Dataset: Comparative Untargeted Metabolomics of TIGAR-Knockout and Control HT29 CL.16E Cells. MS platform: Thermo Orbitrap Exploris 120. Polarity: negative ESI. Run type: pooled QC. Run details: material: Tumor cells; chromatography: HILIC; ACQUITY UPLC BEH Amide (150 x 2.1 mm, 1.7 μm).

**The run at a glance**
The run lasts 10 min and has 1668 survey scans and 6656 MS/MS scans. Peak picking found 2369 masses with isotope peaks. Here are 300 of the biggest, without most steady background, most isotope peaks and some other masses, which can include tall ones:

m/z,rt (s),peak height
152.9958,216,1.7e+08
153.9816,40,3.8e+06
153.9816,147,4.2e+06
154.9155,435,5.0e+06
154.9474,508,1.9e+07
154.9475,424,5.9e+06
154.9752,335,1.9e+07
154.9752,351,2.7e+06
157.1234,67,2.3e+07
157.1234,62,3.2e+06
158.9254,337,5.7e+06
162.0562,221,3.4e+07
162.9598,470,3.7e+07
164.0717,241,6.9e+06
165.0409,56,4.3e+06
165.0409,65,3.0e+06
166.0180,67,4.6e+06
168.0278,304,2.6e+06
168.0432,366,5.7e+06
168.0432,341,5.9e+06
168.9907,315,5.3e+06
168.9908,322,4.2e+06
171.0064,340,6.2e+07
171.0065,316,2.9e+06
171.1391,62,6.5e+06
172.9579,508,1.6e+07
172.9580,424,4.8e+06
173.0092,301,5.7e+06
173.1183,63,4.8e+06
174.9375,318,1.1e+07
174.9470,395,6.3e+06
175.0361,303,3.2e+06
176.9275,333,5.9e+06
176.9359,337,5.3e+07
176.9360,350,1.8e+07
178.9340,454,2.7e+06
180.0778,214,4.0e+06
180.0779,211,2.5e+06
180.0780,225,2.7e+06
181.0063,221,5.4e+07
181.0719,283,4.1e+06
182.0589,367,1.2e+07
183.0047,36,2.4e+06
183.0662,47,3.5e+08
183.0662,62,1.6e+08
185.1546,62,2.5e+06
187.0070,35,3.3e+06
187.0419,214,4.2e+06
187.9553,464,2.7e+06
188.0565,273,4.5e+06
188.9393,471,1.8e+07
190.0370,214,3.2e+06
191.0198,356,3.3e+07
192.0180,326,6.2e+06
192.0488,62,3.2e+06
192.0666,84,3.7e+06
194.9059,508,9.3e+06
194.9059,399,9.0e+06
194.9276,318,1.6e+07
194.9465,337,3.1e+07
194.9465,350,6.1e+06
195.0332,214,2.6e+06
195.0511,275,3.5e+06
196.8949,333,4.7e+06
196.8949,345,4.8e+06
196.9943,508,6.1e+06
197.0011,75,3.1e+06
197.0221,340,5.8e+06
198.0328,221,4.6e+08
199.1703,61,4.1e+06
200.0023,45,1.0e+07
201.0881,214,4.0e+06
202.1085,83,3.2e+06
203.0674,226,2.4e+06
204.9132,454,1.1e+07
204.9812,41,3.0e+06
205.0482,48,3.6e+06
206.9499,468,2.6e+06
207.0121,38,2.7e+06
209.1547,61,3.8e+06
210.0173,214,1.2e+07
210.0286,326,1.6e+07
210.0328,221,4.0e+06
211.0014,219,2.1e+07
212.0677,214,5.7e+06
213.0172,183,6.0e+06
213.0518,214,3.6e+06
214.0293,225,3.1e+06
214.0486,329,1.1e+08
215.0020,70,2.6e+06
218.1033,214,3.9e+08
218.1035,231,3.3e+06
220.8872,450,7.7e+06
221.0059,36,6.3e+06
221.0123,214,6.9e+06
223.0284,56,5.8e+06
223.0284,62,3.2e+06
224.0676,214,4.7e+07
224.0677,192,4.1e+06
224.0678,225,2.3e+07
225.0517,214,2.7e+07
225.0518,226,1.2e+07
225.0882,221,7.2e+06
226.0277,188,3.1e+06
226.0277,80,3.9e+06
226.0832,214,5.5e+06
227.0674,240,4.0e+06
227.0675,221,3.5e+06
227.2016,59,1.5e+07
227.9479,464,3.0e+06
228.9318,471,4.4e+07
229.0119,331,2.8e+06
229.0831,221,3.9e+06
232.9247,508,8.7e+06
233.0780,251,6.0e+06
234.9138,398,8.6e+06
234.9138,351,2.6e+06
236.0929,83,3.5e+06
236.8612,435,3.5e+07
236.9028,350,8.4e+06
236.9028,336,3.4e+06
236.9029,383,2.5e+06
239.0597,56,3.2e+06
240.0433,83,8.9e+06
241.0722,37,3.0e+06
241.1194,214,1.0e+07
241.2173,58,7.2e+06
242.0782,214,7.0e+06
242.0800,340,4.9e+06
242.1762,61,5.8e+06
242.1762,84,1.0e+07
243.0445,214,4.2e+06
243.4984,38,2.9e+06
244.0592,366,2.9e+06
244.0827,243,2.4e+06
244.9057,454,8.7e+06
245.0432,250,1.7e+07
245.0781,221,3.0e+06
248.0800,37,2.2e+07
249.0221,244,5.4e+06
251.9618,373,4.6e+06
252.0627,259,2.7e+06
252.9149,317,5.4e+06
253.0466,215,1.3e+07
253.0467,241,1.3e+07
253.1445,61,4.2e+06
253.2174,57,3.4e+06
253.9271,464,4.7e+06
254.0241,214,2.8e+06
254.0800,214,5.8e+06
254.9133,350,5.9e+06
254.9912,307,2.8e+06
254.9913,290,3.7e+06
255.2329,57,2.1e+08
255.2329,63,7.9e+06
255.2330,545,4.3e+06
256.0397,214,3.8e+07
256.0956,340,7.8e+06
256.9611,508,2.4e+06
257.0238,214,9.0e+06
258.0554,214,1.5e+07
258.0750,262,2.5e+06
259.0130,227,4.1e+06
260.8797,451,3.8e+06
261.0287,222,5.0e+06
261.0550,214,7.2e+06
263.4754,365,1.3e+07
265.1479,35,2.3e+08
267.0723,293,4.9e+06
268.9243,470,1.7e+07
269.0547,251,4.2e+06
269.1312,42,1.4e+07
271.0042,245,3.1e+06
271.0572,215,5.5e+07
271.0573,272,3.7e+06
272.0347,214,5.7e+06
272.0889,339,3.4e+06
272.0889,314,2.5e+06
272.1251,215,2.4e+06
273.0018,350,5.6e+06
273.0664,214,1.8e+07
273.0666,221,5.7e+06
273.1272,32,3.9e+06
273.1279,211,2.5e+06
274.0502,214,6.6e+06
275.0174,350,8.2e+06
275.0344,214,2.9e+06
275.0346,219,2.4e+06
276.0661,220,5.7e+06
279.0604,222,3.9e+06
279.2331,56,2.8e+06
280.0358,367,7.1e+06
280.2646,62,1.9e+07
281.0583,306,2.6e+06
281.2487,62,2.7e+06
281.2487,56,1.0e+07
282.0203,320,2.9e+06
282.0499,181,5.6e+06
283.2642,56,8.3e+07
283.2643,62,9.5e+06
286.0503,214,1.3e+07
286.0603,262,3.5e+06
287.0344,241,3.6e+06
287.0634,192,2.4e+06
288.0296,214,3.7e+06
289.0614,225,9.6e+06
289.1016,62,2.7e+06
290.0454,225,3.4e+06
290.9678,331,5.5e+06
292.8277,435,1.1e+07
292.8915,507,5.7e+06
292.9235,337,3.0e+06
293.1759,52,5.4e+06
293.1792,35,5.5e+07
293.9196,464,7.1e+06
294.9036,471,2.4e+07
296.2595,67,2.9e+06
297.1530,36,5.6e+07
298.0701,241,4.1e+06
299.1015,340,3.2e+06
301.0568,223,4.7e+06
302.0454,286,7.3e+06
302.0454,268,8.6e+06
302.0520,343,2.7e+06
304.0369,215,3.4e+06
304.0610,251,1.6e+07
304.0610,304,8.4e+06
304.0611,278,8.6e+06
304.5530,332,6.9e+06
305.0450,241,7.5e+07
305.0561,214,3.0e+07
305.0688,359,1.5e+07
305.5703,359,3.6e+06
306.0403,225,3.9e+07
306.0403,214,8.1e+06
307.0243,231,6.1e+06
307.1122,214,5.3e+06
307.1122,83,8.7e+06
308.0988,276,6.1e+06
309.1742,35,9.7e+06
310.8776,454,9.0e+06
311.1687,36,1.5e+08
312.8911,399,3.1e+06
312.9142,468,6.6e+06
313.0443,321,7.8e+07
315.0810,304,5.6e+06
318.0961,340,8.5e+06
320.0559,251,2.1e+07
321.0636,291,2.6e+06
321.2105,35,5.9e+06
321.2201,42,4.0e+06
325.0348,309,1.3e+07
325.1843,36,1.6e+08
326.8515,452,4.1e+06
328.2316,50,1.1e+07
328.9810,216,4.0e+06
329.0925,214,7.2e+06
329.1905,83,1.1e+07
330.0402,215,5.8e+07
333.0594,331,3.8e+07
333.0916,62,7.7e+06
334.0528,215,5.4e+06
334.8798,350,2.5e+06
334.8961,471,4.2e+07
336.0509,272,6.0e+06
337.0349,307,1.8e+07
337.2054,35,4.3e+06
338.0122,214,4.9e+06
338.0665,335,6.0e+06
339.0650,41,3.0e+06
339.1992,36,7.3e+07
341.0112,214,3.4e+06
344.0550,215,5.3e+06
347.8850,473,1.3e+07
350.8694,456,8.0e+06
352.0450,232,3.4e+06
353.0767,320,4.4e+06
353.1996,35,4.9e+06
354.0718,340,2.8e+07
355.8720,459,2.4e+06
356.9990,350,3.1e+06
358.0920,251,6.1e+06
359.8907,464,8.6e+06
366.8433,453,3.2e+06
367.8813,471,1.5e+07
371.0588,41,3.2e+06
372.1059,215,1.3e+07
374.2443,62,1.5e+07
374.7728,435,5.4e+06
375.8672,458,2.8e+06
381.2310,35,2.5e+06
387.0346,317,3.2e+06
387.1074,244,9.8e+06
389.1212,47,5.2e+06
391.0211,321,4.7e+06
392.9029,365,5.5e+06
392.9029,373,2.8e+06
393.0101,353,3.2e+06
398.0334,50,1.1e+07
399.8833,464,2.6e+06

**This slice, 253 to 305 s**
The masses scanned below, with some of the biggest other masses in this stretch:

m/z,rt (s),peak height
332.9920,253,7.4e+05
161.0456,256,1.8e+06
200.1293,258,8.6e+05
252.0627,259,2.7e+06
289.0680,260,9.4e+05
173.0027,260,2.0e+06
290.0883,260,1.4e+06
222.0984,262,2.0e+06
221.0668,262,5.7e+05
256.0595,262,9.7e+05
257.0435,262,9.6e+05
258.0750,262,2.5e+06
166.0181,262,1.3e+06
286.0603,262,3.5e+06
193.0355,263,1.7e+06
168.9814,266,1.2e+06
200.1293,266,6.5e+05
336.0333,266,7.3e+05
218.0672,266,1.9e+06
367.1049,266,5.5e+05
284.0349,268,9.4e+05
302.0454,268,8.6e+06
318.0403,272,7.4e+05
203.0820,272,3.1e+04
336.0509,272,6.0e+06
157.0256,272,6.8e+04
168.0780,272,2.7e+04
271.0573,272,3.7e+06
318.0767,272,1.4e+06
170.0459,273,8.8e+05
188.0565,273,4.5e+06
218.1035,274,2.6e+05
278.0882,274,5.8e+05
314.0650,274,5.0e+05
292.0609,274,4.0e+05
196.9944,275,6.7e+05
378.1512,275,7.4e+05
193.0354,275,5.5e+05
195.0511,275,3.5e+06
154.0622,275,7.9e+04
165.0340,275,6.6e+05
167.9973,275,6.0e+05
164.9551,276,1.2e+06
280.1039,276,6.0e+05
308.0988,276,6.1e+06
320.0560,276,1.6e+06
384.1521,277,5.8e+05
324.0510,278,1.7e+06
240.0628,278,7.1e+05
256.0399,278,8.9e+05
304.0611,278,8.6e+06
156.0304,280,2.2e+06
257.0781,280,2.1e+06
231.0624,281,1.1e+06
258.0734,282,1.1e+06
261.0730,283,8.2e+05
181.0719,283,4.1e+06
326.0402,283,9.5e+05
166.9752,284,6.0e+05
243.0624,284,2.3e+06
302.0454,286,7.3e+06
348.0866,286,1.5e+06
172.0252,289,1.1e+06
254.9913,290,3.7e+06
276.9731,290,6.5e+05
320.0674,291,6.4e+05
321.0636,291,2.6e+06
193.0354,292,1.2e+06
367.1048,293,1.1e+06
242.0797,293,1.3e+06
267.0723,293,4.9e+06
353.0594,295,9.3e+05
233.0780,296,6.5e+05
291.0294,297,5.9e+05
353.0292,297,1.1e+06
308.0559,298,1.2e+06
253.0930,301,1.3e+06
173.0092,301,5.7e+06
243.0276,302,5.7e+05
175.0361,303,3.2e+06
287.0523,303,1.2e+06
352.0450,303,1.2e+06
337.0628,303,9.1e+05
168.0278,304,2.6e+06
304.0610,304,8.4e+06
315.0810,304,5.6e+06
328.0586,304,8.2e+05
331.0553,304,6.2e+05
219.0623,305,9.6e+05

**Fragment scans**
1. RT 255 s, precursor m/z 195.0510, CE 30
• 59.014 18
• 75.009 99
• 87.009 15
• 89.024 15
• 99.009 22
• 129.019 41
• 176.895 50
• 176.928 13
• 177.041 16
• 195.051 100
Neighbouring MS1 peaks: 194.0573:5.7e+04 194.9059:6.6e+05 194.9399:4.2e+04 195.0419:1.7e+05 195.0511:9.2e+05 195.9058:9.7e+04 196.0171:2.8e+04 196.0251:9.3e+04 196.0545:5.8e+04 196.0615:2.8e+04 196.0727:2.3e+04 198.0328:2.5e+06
[M-H]- of C6H12O7; probably Gluconic acid, O=C(O)C(O)C(O)C(O)C(O)CO or a near isomer. Class: Organooxygen compounds. The spectrum may be mixed.
Peaks:
195.051 C6H11O7- precursor
177.041 C6H9O6- loss of H2O
129.019 C5H5O4-
99.009 C4H3O3-
89.024 C3H5O3-
87.009 C3H3O3-
75.009 C2H3O3-
59.014 C2H3O2-

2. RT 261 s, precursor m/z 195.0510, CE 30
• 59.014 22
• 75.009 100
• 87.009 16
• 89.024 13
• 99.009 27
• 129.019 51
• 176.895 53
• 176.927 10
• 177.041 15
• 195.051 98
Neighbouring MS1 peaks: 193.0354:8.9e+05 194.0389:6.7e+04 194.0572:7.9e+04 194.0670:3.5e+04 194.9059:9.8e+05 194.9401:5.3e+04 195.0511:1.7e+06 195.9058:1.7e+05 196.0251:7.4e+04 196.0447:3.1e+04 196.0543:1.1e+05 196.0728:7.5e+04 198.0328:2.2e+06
Tentative: Gluconic acid (C6H12O7, [M-H]-), C(O)(CO)C(O)C(O)C(O)C(=O)O, or a close isomer. Compound class: Organic oxygen compounds / Organooxygen compounds.
Peaks:
195.051 C6H11O7- precursor
177.041 C6H9O6- loss of H2O
129.019 C5H5O4-
99.009 C4H3O3-
89.024 C3H5O3-
87.009 C3H3O3-
75.009 C2H3O3-
59.014 C2H3O2-

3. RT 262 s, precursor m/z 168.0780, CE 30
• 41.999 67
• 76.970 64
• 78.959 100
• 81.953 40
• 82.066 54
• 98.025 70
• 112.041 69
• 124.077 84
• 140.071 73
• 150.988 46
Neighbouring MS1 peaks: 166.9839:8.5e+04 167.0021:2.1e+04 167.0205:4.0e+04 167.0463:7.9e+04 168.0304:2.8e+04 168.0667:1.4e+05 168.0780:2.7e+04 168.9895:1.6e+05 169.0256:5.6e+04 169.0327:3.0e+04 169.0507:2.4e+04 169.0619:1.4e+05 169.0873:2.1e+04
The ion is C7H10N3O2-. A better scan would help confirm this. The spectrum may be mixed.

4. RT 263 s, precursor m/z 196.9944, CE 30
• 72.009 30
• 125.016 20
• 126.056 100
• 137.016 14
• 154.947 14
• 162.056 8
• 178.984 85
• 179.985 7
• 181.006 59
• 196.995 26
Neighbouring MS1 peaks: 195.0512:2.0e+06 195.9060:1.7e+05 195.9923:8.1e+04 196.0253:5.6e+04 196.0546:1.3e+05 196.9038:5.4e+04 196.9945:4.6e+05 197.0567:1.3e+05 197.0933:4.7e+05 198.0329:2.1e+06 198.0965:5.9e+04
Precursor loses H2O to 178.984. The spectrum may be mixed.

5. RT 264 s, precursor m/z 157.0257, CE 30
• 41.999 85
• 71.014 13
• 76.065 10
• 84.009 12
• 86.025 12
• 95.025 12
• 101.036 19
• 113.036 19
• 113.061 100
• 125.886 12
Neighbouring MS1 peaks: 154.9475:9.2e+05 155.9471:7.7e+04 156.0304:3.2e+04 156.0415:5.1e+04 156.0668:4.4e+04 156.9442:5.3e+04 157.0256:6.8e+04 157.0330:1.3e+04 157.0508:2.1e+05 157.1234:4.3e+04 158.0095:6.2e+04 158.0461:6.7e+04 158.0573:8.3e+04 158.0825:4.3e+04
Small ions: 113.036 C4H5N2O2-, 101.036 C3H5N2O2-, 95.025 C4H3N2O-, 86.025 C3H4NO2-, 84.009 C3H2NO2-, 71.014 C3H3O2-. The spectrum may be mixed.

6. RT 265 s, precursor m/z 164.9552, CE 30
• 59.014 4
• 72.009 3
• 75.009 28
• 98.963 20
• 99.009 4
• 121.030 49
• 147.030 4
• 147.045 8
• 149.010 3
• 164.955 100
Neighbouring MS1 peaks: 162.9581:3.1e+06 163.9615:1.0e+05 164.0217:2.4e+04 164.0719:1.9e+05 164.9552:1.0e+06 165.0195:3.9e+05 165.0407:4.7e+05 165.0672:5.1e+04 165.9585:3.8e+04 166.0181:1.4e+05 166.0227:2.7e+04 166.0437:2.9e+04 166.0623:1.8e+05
Not annotated.

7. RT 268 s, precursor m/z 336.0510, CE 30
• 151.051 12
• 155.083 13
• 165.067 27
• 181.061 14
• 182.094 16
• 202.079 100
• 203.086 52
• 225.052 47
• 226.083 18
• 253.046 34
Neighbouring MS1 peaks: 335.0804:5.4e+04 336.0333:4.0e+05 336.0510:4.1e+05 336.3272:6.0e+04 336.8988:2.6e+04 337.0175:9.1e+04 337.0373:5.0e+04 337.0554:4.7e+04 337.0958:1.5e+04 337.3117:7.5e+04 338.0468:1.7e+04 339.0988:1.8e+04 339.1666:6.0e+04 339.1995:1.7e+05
No confident match or formula. The spectrum may be mixed.

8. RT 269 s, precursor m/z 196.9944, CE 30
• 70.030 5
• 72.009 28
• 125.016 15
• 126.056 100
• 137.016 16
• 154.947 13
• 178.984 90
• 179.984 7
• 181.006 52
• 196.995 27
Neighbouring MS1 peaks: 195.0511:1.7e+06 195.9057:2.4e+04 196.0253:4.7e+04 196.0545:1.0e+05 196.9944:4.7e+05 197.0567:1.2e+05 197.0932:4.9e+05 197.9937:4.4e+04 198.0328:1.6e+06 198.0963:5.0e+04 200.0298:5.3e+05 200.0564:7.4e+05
Precursor loses H2O to 178.984. The spectrum may be mixed.

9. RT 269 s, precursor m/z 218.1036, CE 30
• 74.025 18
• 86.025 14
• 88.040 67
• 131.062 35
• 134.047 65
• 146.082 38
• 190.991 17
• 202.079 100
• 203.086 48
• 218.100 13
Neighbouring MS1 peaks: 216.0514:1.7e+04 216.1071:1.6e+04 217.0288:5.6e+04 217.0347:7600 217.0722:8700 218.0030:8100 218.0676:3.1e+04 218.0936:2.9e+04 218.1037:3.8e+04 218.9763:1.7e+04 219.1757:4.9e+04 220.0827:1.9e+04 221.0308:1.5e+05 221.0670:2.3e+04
The ion is C9H16NO5-. The spectrum may be mixed.

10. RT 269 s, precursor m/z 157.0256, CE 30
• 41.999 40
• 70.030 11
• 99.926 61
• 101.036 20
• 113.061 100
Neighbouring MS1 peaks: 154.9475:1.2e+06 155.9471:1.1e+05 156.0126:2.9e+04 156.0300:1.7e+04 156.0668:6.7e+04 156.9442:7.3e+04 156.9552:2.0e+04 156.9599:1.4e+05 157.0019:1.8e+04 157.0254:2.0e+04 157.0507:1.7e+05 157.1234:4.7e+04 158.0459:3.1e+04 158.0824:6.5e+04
Small ions: 101.036 C3H5N2O2-, 70.030 C3H4NO-. The spectrum may be mixed.

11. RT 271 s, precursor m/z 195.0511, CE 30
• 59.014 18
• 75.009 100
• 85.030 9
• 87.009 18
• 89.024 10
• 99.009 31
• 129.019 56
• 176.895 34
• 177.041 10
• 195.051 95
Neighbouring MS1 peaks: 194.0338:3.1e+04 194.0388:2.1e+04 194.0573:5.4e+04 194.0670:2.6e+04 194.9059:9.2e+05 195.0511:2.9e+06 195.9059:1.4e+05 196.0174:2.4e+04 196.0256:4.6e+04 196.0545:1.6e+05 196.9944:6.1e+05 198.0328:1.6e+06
Tentative: Gluconic acid (C6H12O7, [M-H]-), OCC(O)C(O)C(O)C(O)C(=O)O, or a close isomer. Compound class: Organooxygen compounds.
Peaks:
195.051 C6H11O7- precursor
177.041 C6H9O6- loss of H2O
129.019 C5H5O4-
99.009 C4H3O3-
89.024 C3H5O3-
87.009 C3H3O3-
85.030 C4H5O2-
75.009 C2H3O3-
59.014 C2H3O2-

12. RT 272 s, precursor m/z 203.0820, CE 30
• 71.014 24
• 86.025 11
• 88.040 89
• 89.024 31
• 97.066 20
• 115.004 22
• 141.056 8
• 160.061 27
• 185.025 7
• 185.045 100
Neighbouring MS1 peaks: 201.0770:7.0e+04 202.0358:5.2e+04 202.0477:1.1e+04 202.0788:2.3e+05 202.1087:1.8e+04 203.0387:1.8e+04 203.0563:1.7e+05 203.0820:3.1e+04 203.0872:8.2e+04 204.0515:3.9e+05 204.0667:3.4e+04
Small ions: 141.056 C7H9O3-, 88.040 C3H6NO2-, 86.025 C3H4NO2-, 71.014 C3H3O2-. The spectrum may be mixed.

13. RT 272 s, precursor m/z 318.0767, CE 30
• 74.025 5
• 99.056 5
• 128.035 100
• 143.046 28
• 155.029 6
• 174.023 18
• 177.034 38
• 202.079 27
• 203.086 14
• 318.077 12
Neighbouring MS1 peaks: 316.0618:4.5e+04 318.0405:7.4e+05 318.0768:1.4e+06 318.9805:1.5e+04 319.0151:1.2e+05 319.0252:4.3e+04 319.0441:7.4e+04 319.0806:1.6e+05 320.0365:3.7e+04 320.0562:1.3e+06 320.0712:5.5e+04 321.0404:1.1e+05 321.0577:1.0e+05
Tentatively NC(CSCN1C(=O)CCC1C(=O)O)C(=O)NCC(=O)O or a related isomer (C11H17N3O6S, [M-H]-). Class: Carboxylic acids and derivatives.
Peaks:
318.077 C11H16N3O6S- precursor
177.034 C5H9N2O3S-
174.023 C6H8NO3S-
155.029 C6H7N2OS-
143.046 C5H7N2O3-
128.035 C5H6NO3-
99.056 C4H7N2O-
74.025 C2H4NO2-

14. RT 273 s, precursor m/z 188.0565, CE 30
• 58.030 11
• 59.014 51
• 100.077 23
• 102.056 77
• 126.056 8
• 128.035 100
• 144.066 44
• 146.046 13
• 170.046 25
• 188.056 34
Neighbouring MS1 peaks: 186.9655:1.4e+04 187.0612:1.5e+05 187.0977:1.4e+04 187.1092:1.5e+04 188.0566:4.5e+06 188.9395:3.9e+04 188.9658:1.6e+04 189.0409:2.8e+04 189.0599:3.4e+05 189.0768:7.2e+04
N-acetyl-dl-glutamic acid, C7H11NO5, [M-H]-, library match (level 2). SMILES CC(=O)NC(CCC(=O)O)C(=O)O. Compound class: Organic acids and derivatives > Carboxylic acids and derivatives.
Peaks:
188.056 C7H10NO5- precursor
170.046 C7H8NO4- loss of H2O
146.046 C5H8NO4- loss of C2H2O
144.066 C6H10NO3- loss of CO2
128.035 C5H6NO3- loss of C2H4O2
126.056 C6H8NO2- loss of CH2O3
102.056 C4H8NO2- loss of C3H2O3
100.077 C5H10NO- loss of C2O4
59.014 C2H3O2- acetate or sugar cross-ring ion
58.030 C2H4NO-

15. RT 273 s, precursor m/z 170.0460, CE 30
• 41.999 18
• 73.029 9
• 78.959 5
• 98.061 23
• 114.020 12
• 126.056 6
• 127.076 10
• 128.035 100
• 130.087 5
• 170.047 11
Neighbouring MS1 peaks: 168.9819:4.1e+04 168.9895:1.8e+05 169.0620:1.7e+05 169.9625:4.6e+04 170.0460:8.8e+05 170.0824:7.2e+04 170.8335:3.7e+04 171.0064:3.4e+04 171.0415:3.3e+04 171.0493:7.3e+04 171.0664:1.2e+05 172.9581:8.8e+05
Comes out with scan 14, whose fragments include this mass, so it may be a piece formed before the scan. Without that clue: The ion is C7H8NO4-. Possibly formed in the source.
Peaks:
170.047 C7H8NO4- precursor
128.035 C5H6NO3- loss of C2H2O
126.056 C6H8NO2- loss of CO2
114.020 C4H4NO3- loss of C3H4O
98.061 C5H8NO- loss of C2O3
73.029 C3H5O2- loss of C4H3NO2
41.999 CNO-

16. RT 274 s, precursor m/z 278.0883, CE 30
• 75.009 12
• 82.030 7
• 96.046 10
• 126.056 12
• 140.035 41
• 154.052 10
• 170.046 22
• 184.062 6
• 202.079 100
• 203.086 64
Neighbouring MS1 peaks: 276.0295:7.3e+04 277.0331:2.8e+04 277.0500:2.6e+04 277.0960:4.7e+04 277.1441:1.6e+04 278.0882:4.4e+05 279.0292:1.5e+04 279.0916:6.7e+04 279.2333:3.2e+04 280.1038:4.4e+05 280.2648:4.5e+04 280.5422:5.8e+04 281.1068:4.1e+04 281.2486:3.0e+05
Ion C10H16NO8-, likely [M-H]- of C10H17NO8; structure open. Much of the strong signal is not assigned to this ion.

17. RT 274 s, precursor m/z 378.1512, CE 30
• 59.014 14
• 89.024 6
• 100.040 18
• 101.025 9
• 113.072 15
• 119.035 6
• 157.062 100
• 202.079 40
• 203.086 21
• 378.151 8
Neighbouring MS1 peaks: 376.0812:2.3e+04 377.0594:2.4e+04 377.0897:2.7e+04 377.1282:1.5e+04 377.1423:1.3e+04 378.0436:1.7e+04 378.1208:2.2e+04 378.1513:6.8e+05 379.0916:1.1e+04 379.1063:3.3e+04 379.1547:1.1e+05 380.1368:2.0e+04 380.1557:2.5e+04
Best ion formula, uncertain: C14H24N3O9-.
Ranked candidates for C14H25N3O9 [M-H]-:
9% CC(=O)NC1C(OCC(N)C(=O)NC(C)C(=O)O)OC(CO)C(O)C1O (in silico)
4% CC(=O)NC1C(OCC(NC(=O)C(C)N)C(=O)O)OC(CO)C(O)C1O (in silico)
87% not listed
Peaks:
378.151 C14H24N3O9- precursor
157.062 C6H9N2O3-
119.035 C4H7O4-
113.072 C5H9N2O-
101.025 C4H5O3-
100.040 C4H6NO2-
89.024 C3H5O3-
59.014 C2H3O2-

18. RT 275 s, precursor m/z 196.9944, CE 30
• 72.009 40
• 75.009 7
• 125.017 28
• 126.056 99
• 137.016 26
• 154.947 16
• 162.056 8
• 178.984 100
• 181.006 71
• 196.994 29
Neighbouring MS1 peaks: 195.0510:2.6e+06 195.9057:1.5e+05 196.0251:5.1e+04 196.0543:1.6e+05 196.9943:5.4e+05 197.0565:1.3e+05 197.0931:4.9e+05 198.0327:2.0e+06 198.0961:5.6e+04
Precursor loses H2O to 178.984. The spectrum may be mixed.

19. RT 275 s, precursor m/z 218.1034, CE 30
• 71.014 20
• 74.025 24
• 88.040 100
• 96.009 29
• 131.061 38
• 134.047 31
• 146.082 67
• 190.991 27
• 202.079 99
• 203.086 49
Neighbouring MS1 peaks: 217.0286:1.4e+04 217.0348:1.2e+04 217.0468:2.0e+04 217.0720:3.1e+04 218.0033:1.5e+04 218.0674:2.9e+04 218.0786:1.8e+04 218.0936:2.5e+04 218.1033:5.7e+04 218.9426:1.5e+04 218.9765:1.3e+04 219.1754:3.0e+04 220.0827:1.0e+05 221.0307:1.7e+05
Ion C9H16NO5-, likely [M-H]- of C9H17NO5; structure open.
Ranked candidates for C9H17NO5 [M-H]-:
16% pantothenic acid, CC(C)(CO)C(O)C(=O)NCCC(=O)O
84% not listed
Peaks:
146.082 C6H12NO3- loss of C3H4O2
96.009 C4H2NO2-
88.040 C3H6NO2-
74.025 C2H4NO2-
71.014 C3H3O2-

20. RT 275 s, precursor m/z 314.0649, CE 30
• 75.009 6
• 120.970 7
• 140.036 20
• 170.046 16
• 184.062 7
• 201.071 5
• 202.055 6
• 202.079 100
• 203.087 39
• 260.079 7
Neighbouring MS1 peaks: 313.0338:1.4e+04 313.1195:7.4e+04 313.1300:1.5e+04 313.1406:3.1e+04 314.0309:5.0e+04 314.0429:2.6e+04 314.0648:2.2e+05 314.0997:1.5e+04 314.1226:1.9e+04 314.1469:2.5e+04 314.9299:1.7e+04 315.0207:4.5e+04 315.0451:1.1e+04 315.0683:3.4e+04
Appears at about the same time as scan 16, and the two masses fit one molecule, C10H17NO8, as [M-H]- there and [M+Cl]- here. So this ion is probably C10H17ClNO8-.

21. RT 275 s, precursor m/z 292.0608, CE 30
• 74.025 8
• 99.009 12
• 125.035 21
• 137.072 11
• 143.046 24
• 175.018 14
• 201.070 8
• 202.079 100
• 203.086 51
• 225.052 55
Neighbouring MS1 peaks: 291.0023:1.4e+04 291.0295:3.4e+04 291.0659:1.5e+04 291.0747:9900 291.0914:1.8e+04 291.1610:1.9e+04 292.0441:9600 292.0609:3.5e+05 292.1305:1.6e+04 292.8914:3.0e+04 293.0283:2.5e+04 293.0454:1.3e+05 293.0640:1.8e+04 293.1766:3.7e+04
Small ions: 143.046 C5H7N2O3-, 137.072 C7H9N2O-, 125.035 C5H5N2O2-, 99.009 C4H3O3-, 74.025 C2H4NO2-.

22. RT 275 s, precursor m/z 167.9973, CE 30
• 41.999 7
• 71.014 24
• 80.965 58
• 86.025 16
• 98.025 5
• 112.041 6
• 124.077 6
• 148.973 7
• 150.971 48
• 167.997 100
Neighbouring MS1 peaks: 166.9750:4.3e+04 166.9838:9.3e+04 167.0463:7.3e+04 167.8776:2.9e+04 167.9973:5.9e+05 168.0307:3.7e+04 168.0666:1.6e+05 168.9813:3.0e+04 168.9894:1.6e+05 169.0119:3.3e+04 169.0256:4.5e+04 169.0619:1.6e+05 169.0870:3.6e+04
The ion is C3H6NO5S-. Class: Carboxylic acids and derivatives.
Peaks:
167.997 C3H6NO5S- precursor
150.971 C3H3O5S- loss of NH3
86.025 C3H4NO2- loss of H2O3S
80.965 HO3S- loss of C3H5NO2
71.014 C3H3O2- loss of H3NO3S
41.999 CNO-

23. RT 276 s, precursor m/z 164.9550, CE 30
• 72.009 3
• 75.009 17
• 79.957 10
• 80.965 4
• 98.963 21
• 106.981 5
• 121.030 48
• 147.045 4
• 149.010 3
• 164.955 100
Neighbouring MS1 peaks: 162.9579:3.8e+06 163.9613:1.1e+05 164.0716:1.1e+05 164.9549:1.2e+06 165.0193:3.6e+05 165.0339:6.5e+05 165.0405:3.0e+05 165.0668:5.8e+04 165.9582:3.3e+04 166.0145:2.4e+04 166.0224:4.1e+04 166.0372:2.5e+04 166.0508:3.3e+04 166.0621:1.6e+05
No confident match or formula. The spectrum may be mixed.

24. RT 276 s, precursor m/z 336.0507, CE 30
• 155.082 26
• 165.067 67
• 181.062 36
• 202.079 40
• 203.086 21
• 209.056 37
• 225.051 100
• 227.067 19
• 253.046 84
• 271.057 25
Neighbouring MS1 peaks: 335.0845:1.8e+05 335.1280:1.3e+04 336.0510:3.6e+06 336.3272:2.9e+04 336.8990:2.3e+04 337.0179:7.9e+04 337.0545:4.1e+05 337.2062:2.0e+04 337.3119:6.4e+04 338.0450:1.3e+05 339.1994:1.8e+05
C10H14N3O8S- fits the precursor's mass; [M-H]- of C10H15N3O8S. Structure not assigned.
Peaks:
271.057 C10H11N2O7- loss of H3NOS
253.046 C10H9N2O6-
227.067 C9H11N2O5-
225.051 C9H9N2O5-
209.056 C9H9N2O4-
181.062 C8H9N2O3-
165.067 C8H9N2O2-
155.082 C7H11N2O2-

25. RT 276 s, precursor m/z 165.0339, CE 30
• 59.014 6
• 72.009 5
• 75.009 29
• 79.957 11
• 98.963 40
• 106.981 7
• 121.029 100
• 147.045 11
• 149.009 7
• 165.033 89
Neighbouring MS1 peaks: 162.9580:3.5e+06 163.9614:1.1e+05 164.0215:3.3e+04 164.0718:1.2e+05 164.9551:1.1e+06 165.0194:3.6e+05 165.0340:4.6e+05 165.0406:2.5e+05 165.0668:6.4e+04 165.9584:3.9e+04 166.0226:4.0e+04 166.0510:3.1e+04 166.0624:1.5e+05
Small ions: 75.009 C2H3O3-, 72.009 C2H2NO2-, 59.014 C2H3O2-. The spectrum may be mixed.

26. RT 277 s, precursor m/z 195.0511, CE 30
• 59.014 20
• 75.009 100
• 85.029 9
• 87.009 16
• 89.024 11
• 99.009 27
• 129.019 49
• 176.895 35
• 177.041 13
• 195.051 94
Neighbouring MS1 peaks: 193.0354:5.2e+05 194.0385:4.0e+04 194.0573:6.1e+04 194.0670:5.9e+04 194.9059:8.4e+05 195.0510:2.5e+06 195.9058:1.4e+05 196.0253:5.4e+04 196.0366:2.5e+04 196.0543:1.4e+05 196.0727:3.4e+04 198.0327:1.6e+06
[M-H]- of C6H12O7. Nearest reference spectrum Gluconic acid, OC(C(O)CO)C(O)C(O)C(=O)O; the fit is partial, so an isomer is as likely. Belongs to Organooxygen compounds.
Peaks:
195.051 C6H11O7- precursor
177.041 C6H9O6- loss of H2O
129.019 C5H5O4-
99.009 C4H3O3-
89.024 C3H5O3-
87.009 C3H3O3-
85.029 C4H5O2-
75.009 C2H3O3-
59.014 C2H3O2-

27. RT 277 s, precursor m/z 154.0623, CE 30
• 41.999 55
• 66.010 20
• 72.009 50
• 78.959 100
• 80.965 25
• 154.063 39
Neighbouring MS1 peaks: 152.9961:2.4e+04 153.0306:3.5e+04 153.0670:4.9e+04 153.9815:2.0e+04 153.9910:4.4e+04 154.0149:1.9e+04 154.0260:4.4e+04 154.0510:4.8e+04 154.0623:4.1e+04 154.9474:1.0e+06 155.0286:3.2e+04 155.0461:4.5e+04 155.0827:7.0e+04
The ion is C6H8N3O2-. The spectrum may be mixed.
Peaks:
154.063 C6H8N3O2- precursor
72.009 C2H2NO2- loss of C4H6N2
41.999 CNO-

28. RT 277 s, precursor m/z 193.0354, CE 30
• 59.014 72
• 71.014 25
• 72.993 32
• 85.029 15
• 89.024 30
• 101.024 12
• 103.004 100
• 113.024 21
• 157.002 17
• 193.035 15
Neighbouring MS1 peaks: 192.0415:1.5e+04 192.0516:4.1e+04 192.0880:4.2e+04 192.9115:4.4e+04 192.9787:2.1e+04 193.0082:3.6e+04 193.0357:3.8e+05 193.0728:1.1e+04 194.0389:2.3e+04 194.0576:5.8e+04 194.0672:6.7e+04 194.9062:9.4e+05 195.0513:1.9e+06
The ion is C6H9O7-. Class: Organooxygen compounds.
Peaks:
193.035 C6H9O7- precursor
113.024 C5H5O3- loss of CH4O4
103.004 C3H3O4- loss of C3H6O3
101.024 C4H5O3- loss of C2H4O4
89.024 C3H5O3-
85.029 C4H5O2-
72.993 C2HO3-
71.014 C3H3O2-
59.014 C2H3O2-

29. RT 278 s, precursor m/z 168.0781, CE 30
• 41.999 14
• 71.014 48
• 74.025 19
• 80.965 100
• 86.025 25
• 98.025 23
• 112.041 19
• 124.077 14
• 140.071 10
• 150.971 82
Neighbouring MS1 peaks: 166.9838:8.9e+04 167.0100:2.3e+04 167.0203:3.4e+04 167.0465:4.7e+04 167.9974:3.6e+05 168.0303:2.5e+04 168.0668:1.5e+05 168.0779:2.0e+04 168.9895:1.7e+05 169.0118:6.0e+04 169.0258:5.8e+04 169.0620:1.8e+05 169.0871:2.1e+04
Best ion formula, uncertain: C7H10N3O2-. A better scan would help confirm this. The spectrum may be mixed.

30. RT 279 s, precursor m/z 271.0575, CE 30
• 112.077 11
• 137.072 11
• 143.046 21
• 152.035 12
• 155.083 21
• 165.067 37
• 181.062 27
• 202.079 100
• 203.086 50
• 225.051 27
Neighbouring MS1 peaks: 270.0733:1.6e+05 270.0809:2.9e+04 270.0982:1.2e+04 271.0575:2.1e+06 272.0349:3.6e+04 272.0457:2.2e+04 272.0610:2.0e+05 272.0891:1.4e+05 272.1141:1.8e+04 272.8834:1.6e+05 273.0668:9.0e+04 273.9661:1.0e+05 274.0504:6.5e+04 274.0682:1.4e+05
Appears at about the same time as scan 24, whose fragments include this mass, so it may be a piece broken off in the ion source. Going by this scan only: The ion is C10H11N2O7-. Class: Carboxylic acids and derivatives.
Peaks:
225.051 C9H9N2O5- loss of CH2O2
181.062 C8H9N2O3- loss of C2H2O4
165.067 C8H9N2O2-
155.083 C7H11N2O2-
152.035 C7H6NO3-
143.046 C5H7N2O3-
137.072 C7H9N2O-

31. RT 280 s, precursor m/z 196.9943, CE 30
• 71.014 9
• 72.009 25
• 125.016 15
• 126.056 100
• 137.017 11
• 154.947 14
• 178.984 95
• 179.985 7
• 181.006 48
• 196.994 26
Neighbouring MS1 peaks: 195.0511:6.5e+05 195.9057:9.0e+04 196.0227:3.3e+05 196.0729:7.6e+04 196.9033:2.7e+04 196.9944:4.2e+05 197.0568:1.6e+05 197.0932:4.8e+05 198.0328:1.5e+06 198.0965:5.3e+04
Precursor loses H2O to 178.984. The spectrum may be mixed.

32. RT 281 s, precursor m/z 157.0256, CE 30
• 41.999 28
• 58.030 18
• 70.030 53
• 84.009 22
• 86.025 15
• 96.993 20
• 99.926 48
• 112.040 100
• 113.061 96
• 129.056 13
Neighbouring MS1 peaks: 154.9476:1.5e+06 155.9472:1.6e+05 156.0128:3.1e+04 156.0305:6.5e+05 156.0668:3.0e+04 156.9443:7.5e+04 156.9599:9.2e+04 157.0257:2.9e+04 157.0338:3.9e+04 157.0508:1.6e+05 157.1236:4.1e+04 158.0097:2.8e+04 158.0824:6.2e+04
Small ions: 86.025 C3H4NO2-, 84.009 C3H2NO2-, 70.030 C3H4NO-, 58.030 C2H4NO-. The spectrum may be mixed.

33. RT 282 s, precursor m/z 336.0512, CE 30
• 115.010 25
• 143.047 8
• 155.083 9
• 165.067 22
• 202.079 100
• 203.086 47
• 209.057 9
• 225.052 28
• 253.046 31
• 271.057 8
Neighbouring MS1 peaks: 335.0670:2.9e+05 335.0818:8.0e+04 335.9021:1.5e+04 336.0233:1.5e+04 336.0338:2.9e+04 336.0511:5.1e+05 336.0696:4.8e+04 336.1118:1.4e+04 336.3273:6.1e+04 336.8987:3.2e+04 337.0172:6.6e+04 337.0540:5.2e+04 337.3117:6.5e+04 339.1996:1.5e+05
Small ions: 155.083 C7H11N2O2-, 143.047 C5H7N2O3-.

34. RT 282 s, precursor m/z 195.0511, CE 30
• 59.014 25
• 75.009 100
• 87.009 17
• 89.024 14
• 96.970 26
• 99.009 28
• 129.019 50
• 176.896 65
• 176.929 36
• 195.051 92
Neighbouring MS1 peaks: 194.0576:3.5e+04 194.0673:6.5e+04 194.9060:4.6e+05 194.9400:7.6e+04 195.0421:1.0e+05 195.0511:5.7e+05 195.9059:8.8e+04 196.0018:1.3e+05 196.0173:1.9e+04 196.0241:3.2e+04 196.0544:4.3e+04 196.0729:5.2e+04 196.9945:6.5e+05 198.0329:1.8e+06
[M-H]- of C6H12O7; probably Gluconic acid, O=C(O)C(O)C(O)C(O)C(O)CO or a near isomer. Class: Organooxygen compounds. The spectrum may be mixed.
Peaks:
195.051 C6H11O7- precursor
129.019 C5H5O4-
99.009 C4H3O3-
89.024 C3H5O3-
87.009 C3H3O3-
75.009 C2H3O3-
59.014 C2H3O2-

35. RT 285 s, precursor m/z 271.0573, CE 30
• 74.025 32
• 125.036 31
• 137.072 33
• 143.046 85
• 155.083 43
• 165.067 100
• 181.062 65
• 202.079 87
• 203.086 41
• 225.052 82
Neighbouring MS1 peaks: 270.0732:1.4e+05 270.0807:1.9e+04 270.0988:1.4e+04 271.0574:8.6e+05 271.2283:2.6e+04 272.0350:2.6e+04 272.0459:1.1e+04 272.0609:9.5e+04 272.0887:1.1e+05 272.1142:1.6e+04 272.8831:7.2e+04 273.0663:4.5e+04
Comes out with scan 24, whose fragments include this mass, so it may be a piece broken off in the ion source. From this scan alone: The ion is C10H11N2O7-. Class: Carboxylic acids and derivatives.
Peaks:
225.052 C9H9N2O5- loss of CH2O2
181.062 C8H9N2O3- loss of C2H2O4
165.067 C8H9N2O2-
155.083 C7H11N2O2-
143.046 C5H7N2O3-
137.072 C7H9N2O-
125.036 C5H5N2O2-
74.025 C2H4NO2-

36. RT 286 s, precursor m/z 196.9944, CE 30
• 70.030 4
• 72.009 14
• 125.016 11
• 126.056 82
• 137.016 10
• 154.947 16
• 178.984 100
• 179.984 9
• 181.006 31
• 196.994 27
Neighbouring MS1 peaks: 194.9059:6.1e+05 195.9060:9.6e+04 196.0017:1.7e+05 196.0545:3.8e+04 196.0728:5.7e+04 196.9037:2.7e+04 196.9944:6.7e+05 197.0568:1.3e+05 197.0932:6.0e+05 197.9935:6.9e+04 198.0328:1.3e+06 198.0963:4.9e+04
Precursor loses H2O to 178.984. The spectrum may be mixed.

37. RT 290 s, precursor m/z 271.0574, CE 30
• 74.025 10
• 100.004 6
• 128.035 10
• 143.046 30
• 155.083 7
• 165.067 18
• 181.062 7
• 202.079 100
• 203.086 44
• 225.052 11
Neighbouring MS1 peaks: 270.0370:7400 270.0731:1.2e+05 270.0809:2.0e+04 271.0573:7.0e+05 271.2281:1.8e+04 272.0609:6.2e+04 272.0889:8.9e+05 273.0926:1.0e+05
This mass peaks at the same time as that of scan 24, whose fragments include this mass, so it may be a piece broken off in the ion source. Without that clue: Best ion formula, uncertain: C10H11N2O7-. Much of the strong signal is not assigned to this ion.

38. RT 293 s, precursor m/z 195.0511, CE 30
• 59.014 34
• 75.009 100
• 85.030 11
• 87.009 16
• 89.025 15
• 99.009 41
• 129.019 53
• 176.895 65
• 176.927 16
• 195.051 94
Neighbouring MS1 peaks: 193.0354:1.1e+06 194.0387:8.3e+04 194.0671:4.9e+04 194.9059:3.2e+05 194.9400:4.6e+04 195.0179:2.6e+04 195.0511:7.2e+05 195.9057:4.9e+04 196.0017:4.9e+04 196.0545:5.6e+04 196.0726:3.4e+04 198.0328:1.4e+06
[M-H]- of C6H12O7. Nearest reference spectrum Gluconic acid, O=C(O)C(O)C(O)C(O)C(O)CO; the fit is partial, so an isomer is as likely. Regioisomers cannot be ruled out by MS2. Compound class: Organic oxygen compounds > Organooxygen compounds.
Peaks:
195.051 C6H11O7- precursor
129.019 C5H5O4-
99.009 C4H3O3-
89.025 C3H5O3-
87.009 C3H3O3-
85.030 C4H5O2-
75.009 C2H3O3-
59.014 C2H3O2-

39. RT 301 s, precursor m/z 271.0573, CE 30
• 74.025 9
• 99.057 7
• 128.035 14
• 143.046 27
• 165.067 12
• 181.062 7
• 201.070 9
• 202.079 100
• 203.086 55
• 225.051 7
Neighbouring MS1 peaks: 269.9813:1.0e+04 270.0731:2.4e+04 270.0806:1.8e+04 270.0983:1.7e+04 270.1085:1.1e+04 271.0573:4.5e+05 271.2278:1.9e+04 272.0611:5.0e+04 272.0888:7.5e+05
This mass peaks at the same time as that of scan 24, whose fragments include this mass, so it may be a piece broken off in the ion source. From this scan alone: Best ion formula, uncertain: C10H11N2O7-. A better scan would help confirm this. Much of the strong signal is not assigned to this ion.

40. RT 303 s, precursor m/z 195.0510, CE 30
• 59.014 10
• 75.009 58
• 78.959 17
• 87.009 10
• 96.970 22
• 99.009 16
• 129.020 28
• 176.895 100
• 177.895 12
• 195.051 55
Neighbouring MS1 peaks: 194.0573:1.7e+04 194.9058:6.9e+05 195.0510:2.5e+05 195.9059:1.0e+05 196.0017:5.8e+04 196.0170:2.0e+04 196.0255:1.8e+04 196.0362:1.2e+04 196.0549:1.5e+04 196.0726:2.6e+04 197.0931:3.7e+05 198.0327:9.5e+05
The ion is C6H11O7-. The spectrum may be mixed.

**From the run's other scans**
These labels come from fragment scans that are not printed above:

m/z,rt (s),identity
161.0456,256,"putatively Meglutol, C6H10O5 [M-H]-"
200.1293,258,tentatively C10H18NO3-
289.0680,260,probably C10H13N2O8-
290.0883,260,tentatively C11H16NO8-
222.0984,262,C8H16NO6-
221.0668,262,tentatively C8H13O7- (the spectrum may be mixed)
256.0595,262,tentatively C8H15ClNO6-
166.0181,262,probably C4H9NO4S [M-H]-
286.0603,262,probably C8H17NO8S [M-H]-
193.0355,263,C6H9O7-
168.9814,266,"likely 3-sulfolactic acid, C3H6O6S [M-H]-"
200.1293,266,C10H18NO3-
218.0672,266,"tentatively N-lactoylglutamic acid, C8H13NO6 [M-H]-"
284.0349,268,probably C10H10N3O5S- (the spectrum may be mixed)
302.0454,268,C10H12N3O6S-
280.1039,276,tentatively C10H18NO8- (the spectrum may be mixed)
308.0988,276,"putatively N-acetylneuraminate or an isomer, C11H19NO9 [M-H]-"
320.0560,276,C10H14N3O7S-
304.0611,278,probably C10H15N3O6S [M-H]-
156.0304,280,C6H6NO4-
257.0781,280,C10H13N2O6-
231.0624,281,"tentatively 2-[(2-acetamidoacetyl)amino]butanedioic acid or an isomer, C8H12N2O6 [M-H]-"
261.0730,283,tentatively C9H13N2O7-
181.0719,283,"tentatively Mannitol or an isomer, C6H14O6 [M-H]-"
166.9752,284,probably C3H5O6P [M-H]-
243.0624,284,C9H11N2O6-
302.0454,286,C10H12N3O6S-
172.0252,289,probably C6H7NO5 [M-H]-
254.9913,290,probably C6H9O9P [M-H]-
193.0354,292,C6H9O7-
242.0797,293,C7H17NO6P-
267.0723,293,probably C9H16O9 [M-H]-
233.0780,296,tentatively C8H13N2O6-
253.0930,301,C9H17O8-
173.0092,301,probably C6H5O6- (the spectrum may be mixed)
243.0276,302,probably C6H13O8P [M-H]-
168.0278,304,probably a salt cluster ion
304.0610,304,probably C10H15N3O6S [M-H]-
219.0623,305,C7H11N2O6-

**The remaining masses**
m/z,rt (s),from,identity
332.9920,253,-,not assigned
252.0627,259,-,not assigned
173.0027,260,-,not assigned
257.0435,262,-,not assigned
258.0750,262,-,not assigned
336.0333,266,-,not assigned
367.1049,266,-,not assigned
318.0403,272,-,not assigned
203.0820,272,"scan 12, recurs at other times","not assigned (perhaps background, or a peak's tail)"
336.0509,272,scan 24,probably C10H15N3O8S [M-H]-
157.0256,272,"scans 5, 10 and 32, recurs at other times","not assigned (perhaps background, or a peak's tail)"
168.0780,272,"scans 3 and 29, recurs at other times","probably C7H10N3O2- (the spectrum may be mixed) (perhaps background, or a peak's tail)"
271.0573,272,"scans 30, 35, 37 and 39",C10H11N2O7-
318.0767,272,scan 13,"tentatively NC(CSCN1C(=O)CCC1C(=O)O)C(=O)NCC(=O)O or an isomer, C11H17N3O6S [M-H]-"
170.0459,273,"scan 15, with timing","C7H8NO4-, probably an in-source fragment of the molecule that gives 188.0565 (putatively N-acetyl-dl-glutamic acid)"
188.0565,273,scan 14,"putatively N-acetyl-dl-glutamic acid, C7H11NO5 [M-H]-"
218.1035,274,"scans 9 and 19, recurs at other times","probably C9H17NO5 [M-H]- (perhaps background, or a peak's tail)"
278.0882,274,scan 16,probably C10H17NO8 [M-H]- (the spectrum may be mixed)
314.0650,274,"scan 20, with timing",probably [M+Cl]- of the molecule that gives 278.0882 (C10H17NO8)
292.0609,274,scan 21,not assigned
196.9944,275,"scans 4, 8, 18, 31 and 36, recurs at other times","not assigned (perhaps background, or a peak's tail)"
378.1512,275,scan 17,tentatively C14H24N3O9-
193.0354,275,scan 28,C6H9O7-
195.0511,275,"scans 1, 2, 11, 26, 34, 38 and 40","likely Gluconic acid or an isomer, C6H12O7 [M-H]- (the spectrum may be mixed)"
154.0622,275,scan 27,C6H8N3O2- (the spectrum may be mixed)
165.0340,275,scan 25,not assigned
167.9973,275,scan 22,C3H6NO5S-
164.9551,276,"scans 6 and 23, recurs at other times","not assigned (perhaps background, or a peak's tail)"
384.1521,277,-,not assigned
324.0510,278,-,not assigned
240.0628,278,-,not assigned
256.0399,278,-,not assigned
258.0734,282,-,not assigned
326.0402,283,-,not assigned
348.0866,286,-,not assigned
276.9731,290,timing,probably [M+Na-2H]- of the molecule that gives 254.9913 (C6H9O9P)
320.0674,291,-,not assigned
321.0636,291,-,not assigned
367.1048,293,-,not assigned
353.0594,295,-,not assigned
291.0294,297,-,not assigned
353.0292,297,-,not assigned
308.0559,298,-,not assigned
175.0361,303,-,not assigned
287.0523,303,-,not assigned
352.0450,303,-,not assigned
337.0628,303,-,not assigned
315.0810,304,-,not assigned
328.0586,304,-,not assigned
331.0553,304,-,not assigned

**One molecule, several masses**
- At 273 s, 2 masses probably come from one molecule, putatively N-acetyl-dl-glutamic acid (C7H11NO5): 188.0565 [M-H]- and 170.0459 fragment.
- At 274 s, 2 masses probably come from one molecule, C10H17NO8: 278.0882 [M-H]- and 314.0650 [M+Cl]-.
- At 290 s, 2 masses probably come from one molecule, C6H9O9P: 254.9913 [M-H]- and 276.9731 [M+Na-2H]-.